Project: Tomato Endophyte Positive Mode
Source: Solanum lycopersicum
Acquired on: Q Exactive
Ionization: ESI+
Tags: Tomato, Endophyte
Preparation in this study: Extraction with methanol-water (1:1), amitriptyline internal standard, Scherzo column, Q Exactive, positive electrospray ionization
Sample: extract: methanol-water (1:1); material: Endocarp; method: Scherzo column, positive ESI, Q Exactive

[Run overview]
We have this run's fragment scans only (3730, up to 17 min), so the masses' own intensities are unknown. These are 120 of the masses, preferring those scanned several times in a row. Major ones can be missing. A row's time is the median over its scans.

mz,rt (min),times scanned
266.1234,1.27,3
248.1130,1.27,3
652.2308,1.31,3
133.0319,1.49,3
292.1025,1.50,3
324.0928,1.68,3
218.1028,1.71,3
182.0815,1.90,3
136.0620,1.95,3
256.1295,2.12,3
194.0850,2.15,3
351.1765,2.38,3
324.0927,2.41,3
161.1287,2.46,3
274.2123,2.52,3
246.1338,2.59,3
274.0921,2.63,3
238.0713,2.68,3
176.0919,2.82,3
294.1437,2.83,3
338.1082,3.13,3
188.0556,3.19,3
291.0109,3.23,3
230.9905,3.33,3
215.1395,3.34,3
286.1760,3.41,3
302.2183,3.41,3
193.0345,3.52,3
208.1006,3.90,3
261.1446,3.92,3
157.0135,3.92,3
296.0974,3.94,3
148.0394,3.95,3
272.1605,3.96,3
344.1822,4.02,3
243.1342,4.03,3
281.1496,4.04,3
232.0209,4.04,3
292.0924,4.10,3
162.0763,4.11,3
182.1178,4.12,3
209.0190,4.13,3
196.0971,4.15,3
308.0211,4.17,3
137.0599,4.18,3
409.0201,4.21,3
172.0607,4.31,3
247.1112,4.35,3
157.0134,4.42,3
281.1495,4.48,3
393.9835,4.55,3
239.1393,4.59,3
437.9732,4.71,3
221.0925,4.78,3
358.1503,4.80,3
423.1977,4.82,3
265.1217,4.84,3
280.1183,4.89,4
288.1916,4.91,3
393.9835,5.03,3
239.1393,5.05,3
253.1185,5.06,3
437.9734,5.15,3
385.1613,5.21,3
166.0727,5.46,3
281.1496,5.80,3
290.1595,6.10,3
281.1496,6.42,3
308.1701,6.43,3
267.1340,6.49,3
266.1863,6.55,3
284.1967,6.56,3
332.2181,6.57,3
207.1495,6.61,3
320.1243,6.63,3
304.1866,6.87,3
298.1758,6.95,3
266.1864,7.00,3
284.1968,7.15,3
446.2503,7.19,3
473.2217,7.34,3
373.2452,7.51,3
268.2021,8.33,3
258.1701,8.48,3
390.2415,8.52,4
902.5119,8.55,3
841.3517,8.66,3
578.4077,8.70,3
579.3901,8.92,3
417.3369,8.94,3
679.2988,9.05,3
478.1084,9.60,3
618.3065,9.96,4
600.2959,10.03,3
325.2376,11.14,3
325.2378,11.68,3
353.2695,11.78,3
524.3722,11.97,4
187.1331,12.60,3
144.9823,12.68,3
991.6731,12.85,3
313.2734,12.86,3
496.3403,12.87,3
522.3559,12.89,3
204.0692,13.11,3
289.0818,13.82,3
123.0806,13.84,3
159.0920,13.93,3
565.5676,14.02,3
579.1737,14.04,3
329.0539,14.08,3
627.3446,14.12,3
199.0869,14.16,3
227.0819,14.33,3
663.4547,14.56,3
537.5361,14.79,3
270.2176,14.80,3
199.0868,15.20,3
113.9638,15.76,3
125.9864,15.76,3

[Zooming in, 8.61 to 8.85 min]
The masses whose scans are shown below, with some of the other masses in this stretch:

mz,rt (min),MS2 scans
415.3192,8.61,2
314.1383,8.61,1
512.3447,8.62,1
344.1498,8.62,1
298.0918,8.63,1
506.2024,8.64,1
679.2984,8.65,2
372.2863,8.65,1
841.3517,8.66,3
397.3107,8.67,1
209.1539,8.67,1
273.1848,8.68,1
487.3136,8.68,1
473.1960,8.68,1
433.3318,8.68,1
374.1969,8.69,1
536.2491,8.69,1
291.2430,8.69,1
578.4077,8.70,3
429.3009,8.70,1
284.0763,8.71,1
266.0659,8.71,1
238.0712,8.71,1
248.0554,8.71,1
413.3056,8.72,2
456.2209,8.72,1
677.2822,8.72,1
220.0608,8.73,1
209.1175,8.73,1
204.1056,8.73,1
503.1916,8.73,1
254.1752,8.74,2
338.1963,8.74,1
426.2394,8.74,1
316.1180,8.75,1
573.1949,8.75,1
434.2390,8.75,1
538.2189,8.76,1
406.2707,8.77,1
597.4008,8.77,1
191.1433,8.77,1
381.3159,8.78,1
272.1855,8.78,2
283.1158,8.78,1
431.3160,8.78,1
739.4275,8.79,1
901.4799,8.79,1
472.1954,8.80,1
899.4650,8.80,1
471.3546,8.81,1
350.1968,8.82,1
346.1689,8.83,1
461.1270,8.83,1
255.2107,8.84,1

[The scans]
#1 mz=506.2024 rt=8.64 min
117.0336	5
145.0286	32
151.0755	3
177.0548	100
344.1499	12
C25H32NO10+; most likely C25H31NO10 as [M+H]+. No structure assigned. Confidence 0.97. Class: Organooxygen compounds.
Peaks: 117.0336 C8H5O+ | 145.0286 C9H5O2+ | 177.0548 C10H9O3+ | 344.1499 C19H22NO5+
Chance of each structure for C25H31NO10 [M+H]+: Cimicifugamide, COc1cc(CCNC(=O)C=Cc2ccc(OC3OC(CO)C(O)C(O)C3O)c(OC)c2)ccc1O (28%) | COc1cc(C=CC(=O)NCCc2ccc(OC3OC(CO)C(O)C(O)C3O)c(OC)c2)ccc1O (in silico) (13%) | not listed (59%)

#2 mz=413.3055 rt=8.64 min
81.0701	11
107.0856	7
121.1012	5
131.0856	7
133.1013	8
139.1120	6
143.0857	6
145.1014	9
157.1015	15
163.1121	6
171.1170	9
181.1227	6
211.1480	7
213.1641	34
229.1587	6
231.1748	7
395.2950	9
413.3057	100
Ion formula C27H41O3+; adduct and structure open. Confidence 1.00.
Peaks: 81.0701 C6H9+ | 107.0856 C8H11+ | 121.1012 C9H13+ | 131.0856 C10H11+ | 133.1013 C10H13+ | 139.1120 C9H15O+ | 143.0857 C11H11+ | 145.1014 C11H13+ | 157.1015 C12H13+ | 163.1121 C11H15O+ | 171.1170 C13H15+ | 181.1227 C11H17O2+ | 211.1480 C16H19+ | 213.1641 C16H21+ | 229.1587 C16H21O+ | 231.1748 C16H23O+ | 395.2950 C27H39O2+ (loss of H2O) | 413.3057 C27H41O3+ precursor

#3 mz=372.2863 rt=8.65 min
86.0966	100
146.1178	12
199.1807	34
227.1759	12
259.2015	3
C19H38N3O4+; most likely C19H37N3O4 as [M+H]+. No structure assigned. Confidence 0.99.
Peaks: 86.0966 C5H12N+ | 146.1178 C7H16NO2+ | 199.1807 C11H23N2O+ | 227.1759 C12H23N2O2+

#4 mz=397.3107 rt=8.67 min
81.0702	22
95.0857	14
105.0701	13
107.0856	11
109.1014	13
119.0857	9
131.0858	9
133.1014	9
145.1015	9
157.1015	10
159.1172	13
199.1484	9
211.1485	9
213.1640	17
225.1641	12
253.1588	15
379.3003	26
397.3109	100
Ion formula C27H41O2+; adduct and structure open. Confidence 1.00. Class: Steroids and steroid derivatives.
Peaks: 81.0702 C6H9+ | 95.0857 C7H11+ | 105.0701 C8H9+ | 107.0856 C8H11+ | 109.1014 C8H13+ | 119.0857 C9H11+ | 131.0858 C10H11+ | 133.1014 C10H13+ | 145.1015 C11H13+ | 157.1015 C12H13+ | 159.1172 C12H15+ | 199.1484 C15H19+ | 211.1485 C16H19+ | 213.1640 C16H21+ | 225.1641 C17H21+ | 253.1588 C18H21O+ | 379.3003 C27H39O+ (loss of H2O) | 397.3109 C27H41O2+ precursor

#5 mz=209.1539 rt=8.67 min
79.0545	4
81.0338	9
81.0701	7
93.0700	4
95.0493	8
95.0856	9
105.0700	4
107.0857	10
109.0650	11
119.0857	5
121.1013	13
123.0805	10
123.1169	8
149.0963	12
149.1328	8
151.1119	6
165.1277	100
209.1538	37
Ion formula C13H21O2+; adduct and structure open. Confidence 1.00.
Peaks: 81.0338 C5H5O+ | 81.0701 C6H9+ | 95.0493 C6H7O+ | 95.0856 C7H11+ | 107.0857 C8H11+ | 109.0650 C7H9O+ | 119.0857 C9H11+ (loss of C4H10O2) | 121.1013 C9H13+ (loss of C4H8O2) | 123.0805 C8H11O+ (loss of C5H10O) | 123.1169 C9H15+ (loss of C4H6O2) | 149.0963 C10H13O+ (loss of C3H8O) | 149.1328 C11H17+ (loss of C2H4O2) | 151.1119 C10H15O+ (loss of C3H6O) | 165.1277 C11H17O+ (loss of C2H4O) | 209.1538 C13H21O2+ precursor

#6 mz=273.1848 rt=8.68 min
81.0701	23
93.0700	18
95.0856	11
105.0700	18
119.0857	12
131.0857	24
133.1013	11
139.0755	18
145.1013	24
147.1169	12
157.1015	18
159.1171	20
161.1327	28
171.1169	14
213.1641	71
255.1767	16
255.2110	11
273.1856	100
Ion formula C18H25O2+; adduct and structure open. Confidence 1.00.
Peaks: 81.0701 C6H9+ | 93.0700 C7H9+ | 95.0856 C7H11+ | 105.0700 C8H9+ | 119.0857 C9H11+ | 131.0857 C10H11+ | 133.1013 C10H13+ | 139.0755 C8H11O2+ | 145.1013 C11H13+ | 147.1169 C11H15+ | 157.1015 C12H13+ | 159.1171 C12H15+ | 161.1327 C12H17+ | 171.1169 C13H15+ | 213.1641 C16H21+ (loss of C2H4O2) | 273.1856 C18H25O2+ precursor

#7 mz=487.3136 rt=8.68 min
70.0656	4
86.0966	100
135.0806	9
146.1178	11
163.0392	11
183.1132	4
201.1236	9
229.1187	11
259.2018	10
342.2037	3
C23H43N4O7+; most likely C23H42N4O7 as [M+H]+. No structure assigned. Confidence 0.98. Class: Polypeptides.
Peaks: 70.0656 C4H8N+ | 86.0966 C5H12N+ | 135.0806 C9H11O+ | 146.1178 C7H16NO2+ | 163.0392 C9H7O3+ | 183.1132 C9H15N2O2+ | 201.1236 C9H17N2O3+ | 229.1187 C10H17N2O4+ | 259.2018 C13H27N2O3+

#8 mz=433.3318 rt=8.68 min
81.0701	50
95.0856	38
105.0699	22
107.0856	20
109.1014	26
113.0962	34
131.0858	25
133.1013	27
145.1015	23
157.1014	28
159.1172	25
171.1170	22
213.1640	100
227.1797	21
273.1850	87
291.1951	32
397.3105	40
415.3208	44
Ion formula C27H45O4+; adduct and structure open. Confidence 0.99.
Peaks: 81.0701 C6H9+ | 95.0856 C7H11+ | 105.0699 C8H9+ | 107.0856 C8H11+ | 109.1014 C8H13+ | 113.0962 C7H13O+ | 131.0858 C10H11+ | 133.1013 C10H13+ | 145.1015 C11H13+ | 157.1014 C12H13+ | 159.1172 C12H15+ | 171.1170 C13H15+ | 213.1640 C16H21+ | 227.1797 C17H23+ | 273.1850 C18H25O2+ | 291.1951 C18H27O3+ | 397.3105 C27H41O2+ (loss of 2 H2O) | 415.3208 C27H43O3+ (loss of H2O)

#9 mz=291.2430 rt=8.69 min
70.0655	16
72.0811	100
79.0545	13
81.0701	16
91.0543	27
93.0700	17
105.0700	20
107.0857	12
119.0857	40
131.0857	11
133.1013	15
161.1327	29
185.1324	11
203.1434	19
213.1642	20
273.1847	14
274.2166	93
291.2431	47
C18H31N2O+; most likely C18H30N2O as [M+H]+. No structure assigned. Confidence 0.72.
Peaks: 70.0655 C4H8N+ | 72.0811 C4H10N+ | 79.0545 C6H7+ | 81.0701 C6H9+ | 91.0543 C7H7+ | 93.0700 C7H9+ | 105.0700 C8H9+ | 107.0857 C8H11+ | 119.0857 C9H11+ | 131.0857 C10H11+ | 133.1013 C10H13+ | 161.1327 C12H17+ | 203.1434 C14H19O+ (loss of C4H12N2) | 213.1642 C16H21+ | 274.2166 C18H28NO+ (loss of NH3) | 291.2431 C18H31N2O+ precursor

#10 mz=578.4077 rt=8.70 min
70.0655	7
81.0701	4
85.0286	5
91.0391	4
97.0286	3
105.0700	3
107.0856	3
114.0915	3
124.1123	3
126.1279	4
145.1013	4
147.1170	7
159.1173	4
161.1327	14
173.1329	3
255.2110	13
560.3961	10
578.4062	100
C33H56NO7+; most likely C33H55NO7 as [M+H]+. No structure assigned. Confidence 0.98. Class: Steroids and steroid derivatives.
Peaks: 70.0655 C4H8N+ | 81.0701 C6H9+ | 85.0286 C4H5O2+ | 91.0391 C3H7O3+ | 97.0286 C5H5O2+ | 105.0700 C8H9+ | 107.0856 C8H11+ | 114.0915 C6H12NO+ | 124.1123 C8H14N+ | 126.1279 C8H16N+ | 145.1013 C11H13+ | 147.1170 C11H15+ | 159.1173 C12H15+ | 161.1327 C12H17+ | 173.1329 C13H17+ | 255.2110 C19H27+ | 560.3961 C33H54NO6+ (loss of H2O) | 578.4062 C33H56NO7+ precursor
Chance of each structure for C33H55NO7 [M+H]+: CC1CCC2(NC1)OC1CC3C4CCC5CC(OC6OC(CO)C(O)C(O)C6O)CCC5(C)C4CCC3(C)C1C2C (46%) | not listed (54%)

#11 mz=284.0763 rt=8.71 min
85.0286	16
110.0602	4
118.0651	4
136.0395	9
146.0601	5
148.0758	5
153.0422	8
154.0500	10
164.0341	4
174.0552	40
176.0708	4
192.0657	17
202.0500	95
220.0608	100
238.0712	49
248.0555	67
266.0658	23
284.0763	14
C12H14NO7+; most likely C12H13NO7 as [M+H]+. No structure assigned. Confidence 1.00. Class: Carboxylic acids and derivatives.
Peaks: 85.0286 C4H5O2+ | 136.0395 C7H6NO2+ | 146.0601 C9H8NO+ | 148.0758 C9H10NO+ | 154.0500 C7H8NO3+ | 174.0552 C10H8NO2+ | 176.0708 C10H10NO2+ | 192.0657 C10H10NO3+ (loss of C2H4O4) | 202.0500 C11H8NO3+ | 220.0608 C11H10NO4+ (loss of CH2O2 + H2O) | 238.0712 C11H12NO5+ (loss of CH2O2) | 248.0555 C12H10NO5+ (loss of 2 H2O) | 266.0658 C12H12NO6+ (loss of H2O) | 284.0763 C12H14NO7+ precursor
Chance of each structure for C12H13NO7 [M+H]+: O=C(O)CCC(Nc1cc(C(=O)O)ccc1O)C(=O)O (21%) | O=C(O)CCC(Nc1c(O)cccc1C(=O)O)C(=O)O (4%) | not listed (75%)

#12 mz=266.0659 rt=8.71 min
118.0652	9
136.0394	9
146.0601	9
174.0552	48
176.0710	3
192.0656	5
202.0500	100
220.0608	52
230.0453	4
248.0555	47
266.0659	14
Comes out with scan 11, and the two masses fit one molecule, C12H13NO7, as [M+H]+ there and [M+H-H2O]+ here. That would make the ion C12H12NO6+.
Peaks: 118.0652 C8H8N+ | 136.0394 C7H6NO2+ | 146.0601 C9H8NO+ | 174.0552 C10H8NO2+ (loss of C2H4O4) | 192.0656 C10H10NO3+ (loss of C2H2O3) | 202.0500 C11H8NO3+ (loss of CH2O2 + H2O) | 220.0608 C11H10NO4+ (loss of CH2O2) | 230.0453 C12H8NO4+ (loss of 2 H2O) | 248.0555 C12H10NO5+ (loss of H2O) | 266.0659 C12H12NO6+ precursor

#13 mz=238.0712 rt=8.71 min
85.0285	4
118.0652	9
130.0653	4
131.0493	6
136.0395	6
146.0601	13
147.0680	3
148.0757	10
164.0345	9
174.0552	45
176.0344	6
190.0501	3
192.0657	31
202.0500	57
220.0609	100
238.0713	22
Ion formula C11H12NO5+; adduct and structure open. Confidence 1.00.
Peaks: 118.0652 C8H8N+ | 130.0653 C9H8N+ | 131.0493 C9H7O+ | 136.0395 C7H6NO2+ | 146.0601 C9H8NO+ (loss of C2H4O4) | 148.0757 C9H10NO+ (loss of C2H2O4) | 164.0345 C8H6NO3+ (loss of C3H6O2) | 174.0552 C10H8NO2+ (loss of CH2O2 + H2O) | 176.0344 C9H6NO3+ (loss of C2H6O2) | 192.0657 C10H10NO3+ (loss of CH2O2) | 202.0500 C11H8NO3+ (loss of 2 H2O) | 220.0609 C11H10NO4+ (loss of H2O) | 238.0713 C11H12NO5+ precursor

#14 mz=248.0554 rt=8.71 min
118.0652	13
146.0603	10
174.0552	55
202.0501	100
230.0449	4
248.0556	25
Elutes with scan 11, and the two masses fit one molecule, C12H13NO7, as [M+H]+ there and [M+H-2H2O]+ here. That would make the ion C12H10NO5+.
Peaks: 118.0652 C8H8N+ | 146.0603 C9H8NO+ | 174.0552 C10H8NO2+ (loss of C2H2O3) | 202.0501 C11H8NO3+ (loss of CH2O2) | 230.0449 C12H8NO4+ (loss of H2O) | 248.0556 C12H10NO5+ precursor

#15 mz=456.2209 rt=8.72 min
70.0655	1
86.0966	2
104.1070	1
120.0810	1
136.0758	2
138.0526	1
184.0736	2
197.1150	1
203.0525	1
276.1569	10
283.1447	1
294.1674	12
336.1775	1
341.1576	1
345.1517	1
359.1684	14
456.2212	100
C20H35NNaO9+; most likely C20H35NO9 as [M+Na]+. No structure assigned. Confidence 0.98. Class: Fatty Acyls.
Peaks: 70.0655 C4H8N+ | 86.0966 C5H12N+ | 104.1070 C5H14NO+ | 120.0810 C8H10N+ | 136.0758 C8H10NO+ | 138.0526 C5H9NNaO2+ | 197.1150 C9H18NaO3+ | 203.0525 C6H12NaO6+ | 276.1569 C14H23NNaO3+ | 294.1674 C14H25NNaO4+ | 336.1775 C16H27NNaO5+ | 341.1576 C15H26NaO7+ | 345.1517 C14H26NaO8+ | 359.1684 C15H28NaO8+ (loss of C5H7NO) | 456.2212 C20H35NNaO9+ precursor

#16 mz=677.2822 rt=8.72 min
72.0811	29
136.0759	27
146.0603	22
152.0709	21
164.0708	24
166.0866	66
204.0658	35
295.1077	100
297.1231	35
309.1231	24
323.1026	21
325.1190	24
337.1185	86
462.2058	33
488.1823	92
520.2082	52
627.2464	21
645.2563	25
C35H41N4O10+; most likely C35H40N4O10 as [M+H]+. No structure assigned. Confidence 0.98. Class: Tetrapyrroles and derivatives.
Peaks: 72.0811 C4H10N+ | 136.0759 C8H10NO+ | 146.0603 C9H8NO+ | 152.0709 C8H10NO2+ | 164.0708 C9H10NO2+ | 166.0866 C9H12NO2+ | 204.0658 C11H10NO3+ | 295.1077 C17H15N2O3+ | 297.1231 C17H17N2O3+ | 309.1231 C18H17N2O3+ | 323.1026 C18H15N2O4+ | 325.1190 C18H17N2O4+ | 337.1185 C19H17N2O4+ | 488.1823 C27H26N3O6+ | 520.2082 C28H30N3O7+ | 627.2464 C34H35N4O8+ | 645.2563 C34H37N4O9+ (loss of CH4O)
Chance of each structure for C35H40N4O10 [M+H]+: CCc1c(Cc2[nH]c3c(c2C)C(=O)C(C(=O)OC)C3c2[nH]c(CC3NC(=O)C(C(O)CO)=C3C)c(C)c2CCC(=O)O)[nH]c(C=O)c1C=O (in silico) (15%) | not listed (85%)

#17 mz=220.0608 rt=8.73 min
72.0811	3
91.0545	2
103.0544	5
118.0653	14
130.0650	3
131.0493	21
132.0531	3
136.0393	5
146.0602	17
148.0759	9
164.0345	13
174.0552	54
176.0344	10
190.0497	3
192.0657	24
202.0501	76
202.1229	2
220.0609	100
Ion formula C11H10NO4+; adduct and structure open. Confidence 1.00.
Peaks: 103.0544 C8H7+ | 118.0653 C8H8N+ | 131.0493 C9H7O+ (loss of C2H3NO3) | 136.0393 C7H6NO2+ (loss of C4H4O2) | 146.0602 C9H8NO+ (loss of C2H2O3) | 148.0759 C9H10NO+ (loss of C2O3) | 164.0345 C8H6NO3+ (loss of C3H4O) | 174.0552 C10H8NO2+ (loss of CH2O2) | 176.0344 C9H6NO3+ (loss of C2H4O) | 190.0497 C10H8NO3+ (loss of CH2O) | 192.0657 C10H10NO3+ (loss of CO) | 202.0501 C11H8NO3+ (loss of H2O) | 220.0609 C11H10NO4+ precursor

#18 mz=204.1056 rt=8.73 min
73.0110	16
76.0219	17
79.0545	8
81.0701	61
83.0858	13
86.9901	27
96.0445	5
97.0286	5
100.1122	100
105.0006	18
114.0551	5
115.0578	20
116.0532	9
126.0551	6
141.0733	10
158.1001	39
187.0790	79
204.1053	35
C9H18NO2S+; most likely C9H17NO2S as [M+H]+. No structure assigned. Confidence 0.98. Class: Carboxylic acids and derivatives.
Peaks: 73.0110 C3H5S+ | 76.0219 C2H6NS+ | 79.0545 C6H7+ | 81.0701 C6H9+ | 83.0858 C6H11+ | 86.9901 C3H3OS+ | 96.0445 C5H6NO+ | 97.0286 C5H5O2+ | 100.1122 C6H14N+ | 105.0006 C3H5O2S+ (loss of C6H13N) | 114.0551 C5H8NO2+ (loss of C4H10S) | 115.0578 C6H11S+ (loss of C3H7NO2) | 116.0532 C5H10NS+ (loss of C4H8O2) | 126.0551 C6H8NO2+ | 141.0733 C8H13S+ (loss of CH5NO2) | 158.1001 C8H16NS+ (loss of CH2O2) | 187.0790 C9H15O2S+ (loss of NH3) | 204.1053 C9H18NO2S+ precursor
Chance of each structure for C9H17NO2S [M+H]+: 2-pentyl-1,3-thiazolidine-4-carboxylic acid, CCCCCC1NC(C(=O)O)CS1 (27%) | 2-pentan-2-yl-1,3-thiazolidine-4-carboxylic acid, CCCC(C)C1NC(C(=O)O)CS1 (12%) | CC(C)CCC1NC(C(=O)O)CS1 (in silico) (4%) | CCC(C)CC1NC(C(=O)O)CS1 (in silico) (3%) | not listed (54%)

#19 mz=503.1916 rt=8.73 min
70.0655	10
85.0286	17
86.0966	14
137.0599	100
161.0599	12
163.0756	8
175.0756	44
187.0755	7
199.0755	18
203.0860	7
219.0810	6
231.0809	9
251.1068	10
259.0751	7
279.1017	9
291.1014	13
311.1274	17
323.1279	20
Level 4: C26H31O10+.
Peaks: 85.0286 C4H5O2+ | 137.0599 C8H9O2+ | 161.0599 C10H9O2+ | 163.0756 C10H11O2+ | 175.0756 C11H11O2+ | 187.0755 C12H11O2+ | 199.0755 C13H11O2+ | 203.0860 C16H11+ | 219.0810 C16H11O+ | 231.0809 C17H11O+ | 251.1068 C17H15O2+ | 259.0751 C18H11O2+ | 279.1017 C18H15O3+ | 291.1014 C19H15O3+ | 311.1274 C19H19O4+ | 323.1279 C20H19O4+

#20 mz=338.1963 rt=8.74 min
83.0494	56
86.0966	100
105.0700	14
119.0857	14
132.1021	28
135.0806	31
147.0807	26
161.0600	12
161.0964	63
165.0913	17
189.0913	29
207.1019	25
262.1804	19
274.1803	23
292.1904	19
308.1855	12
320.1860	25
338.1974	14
Ion formula C18H28NO5+; adduct and structure open. Confidence 1.00. Class: Carboxylic acids and derivatives.
Peaks: 83.0494 C5H7O+ | 86.0966 C5H12N+ | 105.0700 C8H9+ | 119.0857 C9H11+ | 132.1021 C6H14NO2+ | 135.0806 C9H11O+ | 147.0807 C10H11O+ | 161.0600 C10H9O2+ | 161.0964 C11H13O+ | 165.0913 C10H13O2+ | 189.0913 C12H13O2+ | 207.1019 C12H15O3+ | 262.1804 C16H24NO2+ (loss of C2H4O3) | 274.1803 C17H24NO2+ (loss of CH2O2 + H2O) | 292.1904 C17H26NO3+ (loss of CH2O2) | 308.1855 C17H26NO4+ (loss of CH2O) | 320.1860 C18H26NO4+ (loss of H2O) | 338.1974 C18H28NO5+ precursor
Chance of each structure for C18H27NO5 [M+H]+: CCC(C)C(NC(=O)CC1CCC(=O)C1CC=CCC=O)C(=O)O (12%) | not listed (88%)

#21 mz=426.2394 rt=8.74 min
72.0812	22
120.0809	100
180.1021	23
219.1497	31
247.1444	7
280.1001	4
C24H32N3O4+; most likely C24H31N3O4 as [M+H]+. No structure assigned. Confidence 0.99. Class: Polypeptides.
Peaks: 72.0812 C4H10N+ | 120.0809 C8H10N+ | 180.1021 C10H14NO2+ | 219.1497 C13H19N2O+ | 247.1444 C14H19N2O2+
Chance of each structure for C24H31N3O4 [M+H]+: COC(=O)C(Cc1ccccc1)NC(=O)C(NC(=O)C(N)Cc1ccccc1)C(C)C (in silico) (15%) | not listed (85%)

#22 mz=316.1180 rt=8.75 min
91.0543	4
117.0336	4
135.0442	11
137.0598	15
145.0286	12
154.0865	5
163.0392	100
Ion formula C17H18NO5+; adduct and structure open. Confidence 1.00.
Peaks: 91.0543 C7H7+ | 117.0336 C8H5O+ | 135.0442 C8H7O2+ | 137.0598 C8H9O2+ | 145.0286 C9H5O2+ | 154.0865 C8H12NO2+ | 163.0392 C9H7O3+

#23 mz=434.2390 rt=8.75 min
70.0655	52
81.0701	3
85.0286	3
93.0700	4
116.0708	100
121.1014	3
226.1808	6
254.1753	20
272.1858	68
Comes out with scan 15, and the two masses fit one molecule, C20H35NO9, as [M+Na]+ there and [M+H]+ here. The ion is then C20H36NO9+.
Peaks: 70.0655 C4H8N+ | 93.0700 C7H9+ | 116.0708 C5H10NO2+ | 226.1808 C13H24NO2+ | 254.1753 C14H24NO3+ | 272.1858 C14H26NO4+

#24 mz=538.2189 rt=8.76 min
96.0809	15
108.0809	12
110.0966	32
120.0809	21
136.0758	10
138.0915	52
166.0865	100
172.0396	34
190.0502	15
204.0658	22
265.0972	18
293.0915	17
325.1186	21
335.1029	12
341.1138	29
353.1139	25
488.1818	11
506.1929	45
C28H32N3O8+; most likely C28H31N3O8 as [M+H]+. No structure assigned. Confidence 0.80.
Peaks: 96.0809 C6H10N+ | 108.0809 C7H10N+ | 110.0966 C7H12N+ | 120.0809 C8H10N+ | 136.0758 C8H10NO+ | 138.0915 C8H12NO+ | 166.0865 C9H12NO2+ | 172.0396 C10H6NO2+ | 190.0502 C10H8NO3+ | 204.0658 C11H10NO3+ | 265.0972 C16H13N2O2+ | 293.0915 C17H13N2O3+ | 325.1186 C18H17N2O4+ | 335.1029 C19H15N2O4+ | 341.1138 C18H17N2O5+ | 353.1139 C19H17N2O5+ | 488.1818 C27H26N3O6+ | 506.1929 C27H28N3O7+ (loss of CH4O)

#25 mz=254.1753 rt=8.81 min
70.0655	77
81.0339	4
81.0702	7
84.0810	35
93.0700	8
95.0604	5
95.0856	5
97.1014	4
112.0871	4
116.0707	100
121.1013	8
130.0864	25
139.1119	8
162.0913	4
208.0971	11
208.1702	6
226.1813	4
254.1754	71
Ion formula C14H24NO3+; adduct and structure open. Confidence 1.00. Class: Carboxylic acids and derivatives.
Peaks: 70.0655 C4H8N+ | 81.0339 C5H5O+ | 81.0702 C6H9+ | 84.0810 C5H10N+ | 93.0700 C7H9+ | 95.0856 C7H11+ | 97.1014 C7H13+ | 116.0707 C5H10NO2+ | 121.1013 C9H13+ | 130.0864 C6H12NO2+ | 139.1119 C9H15O+ | 208.1702 C13H22NO+ (loss of CH2O2) | 254.1754 C14H24NO3+ precursor

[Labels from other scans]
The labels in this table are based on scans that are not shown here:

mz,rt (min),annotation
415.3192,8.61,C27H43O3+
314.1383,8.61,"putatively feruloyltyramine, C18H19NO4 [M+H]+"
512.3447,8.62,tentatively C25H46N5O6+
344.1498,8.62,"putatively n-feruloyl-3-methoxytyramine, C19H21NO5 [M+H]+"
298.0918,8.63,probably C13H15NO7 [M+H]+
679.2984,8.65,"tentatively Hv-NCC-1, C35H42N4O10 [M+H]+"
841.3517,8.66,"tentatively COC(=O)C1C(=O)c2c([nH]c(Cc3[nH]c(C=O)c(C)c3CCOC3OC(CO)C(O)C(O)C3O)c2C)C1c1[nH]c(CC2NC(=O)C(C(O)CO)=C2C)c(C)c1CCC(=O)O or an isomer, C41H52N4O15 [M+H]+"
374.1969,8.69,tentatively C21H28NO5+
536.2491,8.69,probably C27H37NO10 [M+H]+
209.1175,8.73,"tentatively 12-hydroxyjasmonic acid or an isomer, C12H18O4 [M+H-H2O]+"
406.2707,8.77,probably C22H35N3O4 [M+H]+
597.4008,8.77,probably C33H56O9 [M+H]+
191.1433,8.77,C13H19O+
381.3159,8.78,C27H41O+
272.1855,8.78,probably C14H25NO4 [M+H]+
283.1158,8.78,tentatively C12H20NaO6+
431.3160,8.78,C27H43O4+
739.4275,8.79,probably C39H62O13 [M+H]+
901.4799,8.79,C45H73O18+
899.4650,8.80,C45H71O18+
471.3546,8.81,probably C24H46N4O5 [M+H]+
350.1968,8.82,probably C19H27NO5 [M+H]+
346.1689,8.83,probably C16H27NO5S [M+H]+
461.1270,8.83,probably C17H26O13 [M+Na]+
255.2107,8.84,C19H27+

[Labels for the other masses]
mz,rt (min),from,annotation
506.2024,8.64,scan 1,probably C25H31NO10 [M+H]+
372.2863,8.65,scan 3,probably C19H37N3O4 [M+H]+
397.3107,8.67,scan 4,C27H41O2+
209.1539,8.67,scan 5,C13H21O2+
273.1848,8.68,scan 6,C18H25O2+
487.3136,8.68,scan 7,probably C23H42N4O7 [M+H]+
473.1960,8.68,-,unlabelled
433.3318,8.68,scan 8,C27H45O4+
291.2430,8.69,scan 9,probably C18H30N2O [M+H]+
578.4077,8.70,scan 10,probably C33H55NO7 [M+H]+
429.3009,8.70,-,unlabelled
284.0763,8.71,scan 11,probably C12H13NO7 [M+H]+
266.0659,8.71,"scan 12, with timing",probably [M+H-H2O]+ of the molecule that gives 284.0763 (C12H13NO7)
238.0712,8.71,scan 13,C11H12NO5+
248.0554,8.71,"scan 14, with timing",probably [M+H-2H2O]+ of the molecule that gives 284.0763 (C12H13NO7)
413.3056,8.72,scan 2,C27H41O3+
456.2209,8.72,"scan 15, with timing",probably [M+Na]+ of the molecule that gives 434.2390 (C20H35NO9)
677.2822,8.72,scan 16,probably C35H40N4O10 [M+H]+
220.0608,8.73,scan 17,C11H10NO4+
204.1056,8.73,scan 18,probably C9H17NO2S [M+H]+
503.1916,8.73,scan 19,C26H31O10+
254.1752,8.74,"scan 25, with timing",probably [M+H-H2O]+ of the molecule that gives 272.1855 (C14H25NO4)
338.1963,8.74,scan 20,C18H28NO5+
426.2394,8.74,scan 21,probably C24H31N3O4 [M+H]+
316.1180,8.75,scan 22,C17H18NO5+
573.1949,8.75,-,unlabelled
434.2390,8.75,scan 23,probably C20H35NO9 [M+H]+
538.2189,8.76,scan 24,probably C28H31N3O8 [M+H]+
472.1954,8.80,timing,probably [M+K]+ of the molecule that gives 434.2390 (C20H35NO9)

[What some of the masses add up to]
- At 8.71 min, 3 masses probably come from one molecule, C12H13NO7: 284.0763 [M+H]+, 266.0659 [M+H-H2O]+ and 248.0554 [M+H-2H2O]+.
- At 8.75 min, 3 masses probably come from one molecule, C20H35NO9: 434.2390 [M+H]+, 456.2209 [M+Na]+ and 472.1954 [M+K]+.
- At 8.78 min, 2 masses probably come from one molecule, C14H25NO4: 272.1855 [M+H]+ and 254.1752 [M+H-H2O]+.